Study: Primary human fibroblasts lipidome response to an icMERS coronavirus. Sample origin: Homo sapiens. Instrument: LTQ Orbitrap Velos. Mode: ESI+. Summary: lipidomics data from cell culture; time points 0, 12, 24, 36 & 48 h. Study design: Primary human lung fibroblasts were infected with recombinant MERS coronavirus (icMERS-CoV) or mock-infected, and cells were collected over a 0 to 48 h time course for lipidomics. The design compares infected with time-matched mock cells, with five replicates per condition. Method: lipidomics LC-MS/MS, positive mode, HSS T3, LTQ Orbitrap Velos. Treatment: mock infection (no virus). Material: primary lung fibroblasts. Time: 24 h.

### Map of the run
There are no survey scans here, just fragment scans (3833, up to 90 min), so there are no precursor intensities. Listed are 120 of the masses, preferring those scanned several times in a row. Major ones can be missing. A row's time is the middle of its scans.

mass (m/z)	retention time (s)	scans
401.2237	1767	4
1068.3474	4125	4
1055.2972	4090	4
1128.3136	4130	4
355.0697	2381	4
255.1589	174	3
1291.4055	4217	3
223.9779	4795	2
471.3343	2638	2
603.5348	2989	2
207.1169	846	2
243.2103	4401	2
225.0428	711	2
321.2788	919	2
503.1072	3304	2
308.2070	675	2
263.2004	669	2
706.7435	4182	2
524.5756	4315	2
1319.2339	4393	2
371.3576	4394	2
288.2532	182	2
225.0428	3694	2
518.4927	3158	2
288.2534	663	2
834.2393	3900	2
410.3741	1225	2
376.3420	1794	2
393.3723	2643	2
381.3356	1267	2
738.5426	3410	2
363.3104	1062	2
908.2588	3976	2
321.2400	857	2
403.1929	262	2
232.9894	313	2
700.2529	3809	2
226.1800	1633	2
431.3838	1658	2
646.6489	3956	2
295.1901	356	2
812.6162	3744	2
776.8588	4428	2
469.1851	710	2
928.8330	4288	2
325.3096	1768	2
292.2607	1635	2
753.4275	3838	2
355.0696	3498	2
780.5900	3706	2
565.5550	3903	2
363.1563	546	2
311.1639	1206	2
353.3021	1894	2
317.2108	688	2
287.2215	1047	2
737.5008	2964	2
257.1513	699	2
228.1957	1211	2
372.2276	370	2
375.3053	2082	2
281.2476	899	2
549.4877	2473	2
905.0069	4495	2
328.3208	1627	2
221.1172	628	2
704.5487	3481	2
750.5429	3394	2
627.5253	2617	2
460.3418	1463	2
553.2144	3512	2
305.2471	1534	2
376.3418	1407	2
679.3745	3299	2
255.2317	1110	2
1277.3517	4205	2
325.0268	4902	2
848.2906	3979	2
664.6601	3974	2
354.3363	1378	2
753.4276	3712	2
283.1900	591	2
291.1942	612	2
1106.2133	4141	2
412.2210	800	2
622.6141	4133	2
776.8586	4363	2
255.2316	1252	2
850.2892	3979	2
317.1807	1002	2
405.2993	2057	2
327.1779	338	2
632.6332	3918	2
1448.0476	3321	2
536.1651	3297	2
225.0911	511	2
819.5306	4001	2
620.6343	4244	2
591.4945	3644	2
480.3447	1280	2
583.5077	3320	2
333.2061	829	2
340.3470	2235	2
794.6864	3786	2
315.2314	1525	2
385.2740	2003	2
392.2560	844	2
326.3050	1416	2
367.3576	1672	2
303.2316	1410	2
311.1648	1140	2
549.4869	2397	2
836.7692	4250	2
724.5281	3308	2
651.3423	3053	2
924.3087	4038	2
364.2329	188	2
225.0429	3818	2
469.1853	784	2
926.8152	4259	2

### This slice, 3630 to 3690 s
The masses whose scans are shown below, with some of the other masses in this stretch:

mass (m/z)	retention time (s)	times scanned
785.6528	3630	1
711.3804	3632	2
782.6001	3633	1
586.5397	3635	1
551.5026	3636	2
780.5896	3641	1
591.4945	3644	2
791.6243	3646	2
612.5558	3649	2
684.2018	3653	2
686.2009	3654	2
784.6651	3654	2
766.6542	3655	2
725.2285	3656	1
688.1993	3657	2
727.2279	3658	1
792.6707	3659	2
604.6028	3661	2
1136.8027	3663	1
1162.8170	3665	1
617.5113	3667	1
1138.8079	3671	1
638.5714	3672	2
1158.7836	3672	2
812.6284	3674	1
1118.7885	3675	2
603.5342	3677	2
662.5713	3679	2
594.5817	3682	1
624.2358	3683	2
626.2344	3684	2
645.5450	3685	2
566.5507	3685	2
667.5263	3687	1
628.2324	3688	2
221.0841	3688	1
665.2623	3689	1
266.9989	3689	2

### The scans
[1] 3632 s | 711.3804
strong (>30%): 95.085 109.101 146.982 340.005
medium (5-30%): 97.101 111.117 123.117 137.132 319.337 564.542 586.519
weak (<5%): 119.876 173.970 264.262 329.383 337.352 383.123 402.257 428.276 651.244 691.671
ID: Small ions: 137.132 C10H17+, 123.117 C9H15+, 111.117 C8H15+, 109.101 C8H13+, 97.101 C7H13+, 95.085 C7H11+.

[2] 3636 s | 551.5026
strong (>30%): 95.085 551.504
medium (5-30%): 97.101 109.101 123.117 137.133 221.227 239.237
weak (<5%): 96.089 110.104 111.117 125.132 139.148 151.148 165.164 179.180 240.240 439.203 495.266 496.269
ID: Composition C35H67O4+; not identified further. Likely class: Glycerolipids.
Fragment ions:
- 95.085 C7H11+
- 97.101 C7H13+
- 109.101 C8H13+
- 111.117 C8H15+
- 123.117 C9H15+
- 125.132 C9H17+
- 137.133 C10H17+
- 151.148 C11H19+
- 165.164 C12H21+
- 221.227 C16H29+
- 239.237 C16H31O+
- 551.504 C35H67O4+ precursor

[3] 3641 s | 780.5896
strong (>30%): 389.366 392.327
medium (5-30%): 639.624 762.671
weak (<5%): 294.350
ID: Tentatively the lipid PE O-40:5 (C45H82NO7P, [M+H]+).
Fragment ions:
- 389.366 C26H47NO+•
- 392.327 C21H47NO3P+

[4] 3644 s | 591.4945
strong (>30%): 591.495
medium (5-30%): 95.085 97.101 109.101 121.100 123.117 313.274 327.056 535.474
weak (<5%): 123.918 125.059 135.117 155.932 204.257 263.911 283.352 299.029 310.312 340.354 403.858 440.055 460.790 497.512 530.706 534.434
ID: Small ions: 135.117 C10H15+, 125.059 C7H9O2+, 123.117 C9H15+, 121.100 C9H13+, 109.101 C8H13+, 97.101 C7H13+, 95.085 C7H11+. Tentative formulas, best first: C32H67N2O7+ 0.31.

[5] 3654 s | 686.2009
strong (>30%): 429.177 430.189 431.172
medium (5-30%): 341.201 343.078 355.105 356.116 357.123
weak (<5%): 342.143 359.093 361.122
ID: Reads as siloxane background ion. A better scan would help confirm this.

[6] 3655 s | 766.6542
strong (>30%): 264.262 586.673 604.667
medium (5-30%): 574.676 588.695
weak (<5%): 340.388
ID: Tentative composition C46H88NO7+. Some main peaks are unassigned, so the spectrum may be mixed.

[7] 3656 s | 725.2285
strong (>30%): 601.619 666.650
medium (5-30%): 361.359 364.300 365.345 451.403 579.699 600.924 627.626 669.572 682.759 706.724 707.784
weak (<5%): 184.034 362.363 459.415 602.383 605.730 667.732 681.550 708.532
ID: Tentative composition C33H41O18+. Some main peaks are unassigned, so the spectrum may be mixed.

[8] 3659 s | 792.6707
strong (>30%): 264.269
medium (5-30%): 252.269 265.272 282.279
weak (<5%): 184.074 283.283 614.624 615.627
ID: Tentatively the lipid HexCer 42:2;O2 (C48H91NO8, [M+H-H2O]+).
Fragment ions:
- 252.269 C17H34N+
- 264.269 C18H34N+
- 282.279 C18H36NO+

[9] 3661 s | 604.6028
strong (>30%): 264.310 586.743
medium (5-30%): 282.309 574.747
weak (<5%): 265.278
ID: Composition C40H78NO2+; not identified further. A better scan would help confirm this. Some main peaks are unassigned, so the spectrum may be mixed.

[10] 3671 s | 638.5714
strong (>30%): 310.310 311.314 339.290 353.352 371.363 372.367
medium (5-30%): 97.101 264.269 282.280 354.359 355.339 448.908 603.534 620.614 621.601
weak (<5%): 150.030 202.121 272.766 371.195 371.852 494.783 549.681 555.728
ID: Tentative composition C39H76NO5+.

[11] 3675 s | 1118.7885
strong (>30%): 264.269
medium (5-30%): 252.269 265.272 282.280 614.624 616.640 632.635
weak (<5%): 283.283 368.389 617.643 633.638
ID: [M+H-H2O]+ of C60H113NO18; a weak lead is CCCCCCCCCCCCCC=CC(O)C(COC1OC(CO)C(OC2OC(CO)C(OC3OC(CO)C(O)C(O)C3O)C(O)C2O)C(O)C1O)NC(=O)CCCCCCCCCCCCCCCCCCCCCCC or something close to it. Likely class: Sphingolipids.
Chance of each structure for C60H113NO18 [M+H-H2O]+:
- CCCCCCCCCCCCCC=CC(O)C(COC1OC(CO)C(OC2OC(CO)C(OC3OC(CO)C(O)C(O)C3O)C(O)C2O)C(O)C1O)NC(=O)CCCCCCCCCCCCCCCCCCCCCCC: 25%
- CCCCCCCCCCCCCC=CC(O)C(COC1OC(CO)C(O)C(OC2OC(CO)C(O)C(O)C2O)C1OC1OC(CO)C(O)C(O)C1O)NC(=O)CCCCCCCCCCCCCCCCCCCCCCC: 7%
- CCCCCCCCCCCCCC=CC(O)C(COC1OC(COC2OC(CO)C(OC3OC(CO)C(O)C(O)C3O)C(O)C2O)C(O)C(O)C1O)NC(=O)CCCCCCCCCCCCCCCCCCCCCCC: 6%
- iGb3Cer d18:1/24:0, CCCCCCCCCCCCCC=CC(O)C(COC1OC(CO)C(OC2OC(CO)C(O)C(OC3OC(CO)C(O)C(O)C3O)C2O)C(O)C1O)NC(=O)CCCCCCCCCCCCCCCCCCCCCCC: 6%
- other: 56%
Fragment ions:
- 252.269 C17H34N+
- 264.269 C18H34N+
- 282.280 C18H36NO+
- 616.640 C42H82NO+
- 632.635 C42H82NO2+

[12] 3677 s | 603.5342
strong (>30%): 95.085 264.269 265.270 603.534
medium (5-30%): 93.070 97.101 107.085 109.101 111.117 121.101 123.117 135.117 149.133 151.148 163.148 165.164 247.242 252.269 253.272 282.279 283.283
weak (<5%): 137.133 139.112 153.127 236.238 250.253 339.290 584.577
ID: Small ions: 165.164 C12H21+, 163.148 C12H19+, 151.148 C11H19+, 149.133 C11H17+, 137.133 C10H17+, 135.117 C10H15+, 123.117 C9H15+, 121.101 C9H13+, 111.117 C8H15+, 109.101 C8H13+, 107.085 C8H11+, 97.101 C7H13+, 95.085 C7H11+, 93.070 C7H9+.

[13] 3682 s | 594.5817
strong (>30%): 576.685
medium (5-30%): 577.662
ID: Tentative composition C38H76NO3+. Some main peaks are unassigned, so the spectrum may be mixed.

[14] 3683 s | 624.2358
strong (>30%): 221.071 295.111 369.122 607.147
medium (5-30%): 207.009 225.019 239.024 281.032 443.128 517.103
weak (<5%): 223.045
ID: Reads as siloxane background ion. A better scan would help confirm this.

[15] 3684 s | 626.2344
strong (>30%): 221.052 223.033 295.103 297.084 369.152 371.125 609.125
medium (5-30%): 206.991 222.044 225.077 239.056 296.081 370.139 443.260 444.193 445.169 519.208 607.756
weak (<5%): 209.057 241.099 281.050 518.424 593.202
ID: Reads as siloxane background ion. A better scan would help confirm this.

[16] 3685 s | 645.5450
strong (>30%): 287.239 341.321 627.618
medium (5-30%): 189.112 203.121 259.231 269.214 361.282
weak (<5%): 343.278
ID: Tentative composition C41H73O5+.

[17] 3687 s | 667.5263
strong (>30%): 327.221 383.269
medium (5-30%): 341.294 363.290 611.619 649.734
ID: Tentative composition C41H72NaO5+. This ion alone may not settle the call.

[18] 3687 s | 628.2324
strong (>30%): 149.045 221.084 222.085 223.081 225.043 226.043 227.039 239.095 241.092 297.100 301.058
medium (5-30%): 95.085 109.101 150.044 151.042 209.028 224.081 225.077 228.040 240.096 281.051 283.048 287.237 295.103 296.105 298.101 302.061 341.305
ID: Small ions: 109.101 C8H13+, 95.085 C7H11+.

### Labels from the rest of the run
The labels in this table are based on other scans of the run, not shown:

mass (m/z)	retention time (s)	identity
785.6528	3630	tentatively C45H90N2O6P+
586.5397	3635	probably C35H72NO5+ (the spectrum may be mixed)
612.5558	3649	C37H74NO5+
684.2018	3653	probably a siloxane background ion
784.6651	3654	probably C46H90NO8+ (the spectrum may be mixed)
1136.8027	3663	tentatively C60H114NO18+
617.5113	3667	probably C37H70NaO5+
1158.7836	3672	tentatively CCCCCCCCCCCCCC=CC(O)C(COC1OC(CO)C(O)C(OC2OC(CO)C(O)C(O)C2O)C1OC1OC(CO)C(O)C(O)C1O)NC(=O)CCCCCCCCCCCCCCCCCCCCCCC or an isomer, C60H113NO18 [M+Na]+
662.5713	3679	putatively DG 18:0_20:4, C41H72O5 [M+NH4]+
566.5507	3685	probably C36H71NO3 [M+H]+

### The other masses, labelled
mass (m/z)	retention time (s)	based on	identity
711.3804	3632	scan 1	not assigned
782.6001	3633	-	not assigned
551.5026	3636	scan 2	C35H67O4+
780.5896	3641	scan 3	tentatively PE O-40:5, C45H82NO7P [M+H]+
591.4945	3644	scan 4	not assigned
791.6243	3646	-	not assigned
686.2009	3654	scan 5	probably a siloxane background ion
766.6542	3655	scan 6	tentatively C46H88NO7+ (the spectrum may be mixed)
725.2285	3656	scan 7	tentatively C33H41O18+ (the spectrum may be mixed)
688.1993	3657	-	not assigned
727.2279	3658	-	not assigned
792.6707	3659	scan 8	tentatively HexCer 42:2;O2, C48H91NO8 [M+H-H2O]+
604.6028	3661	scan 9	probably C40H78NO2+ (the spectrum may be mixed)
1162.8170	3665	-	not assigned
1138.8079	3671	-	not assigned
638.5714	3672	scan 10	tentatively C39H76NO5+
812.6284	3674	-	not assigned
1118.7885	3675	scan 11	tentatively CCCCCCCCCCCCCC=CC(O)C(COC1OC(CO)C(OC2OC(CO)C(OC3OC(CO)C(O)C(O)C3O)C(O)C2O)C(O)C1O)NC(=O)CCCCCCCCCCCCCCCCCCCCCCC or an isomer, C60H113NO18 [M+H-H2O]+
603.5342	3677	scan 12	not assigned
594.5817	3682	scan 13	tentatively C38H76NO3+ (the spectrum may be mixed)
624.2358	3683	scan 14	probably a siloxane background ion
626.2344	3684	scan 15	probably a siloxane background ion
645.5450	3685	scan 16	tentatively C41H73O5+
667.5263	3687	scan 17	tentatively C41H72NaO5+
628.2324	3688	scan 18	not assigned
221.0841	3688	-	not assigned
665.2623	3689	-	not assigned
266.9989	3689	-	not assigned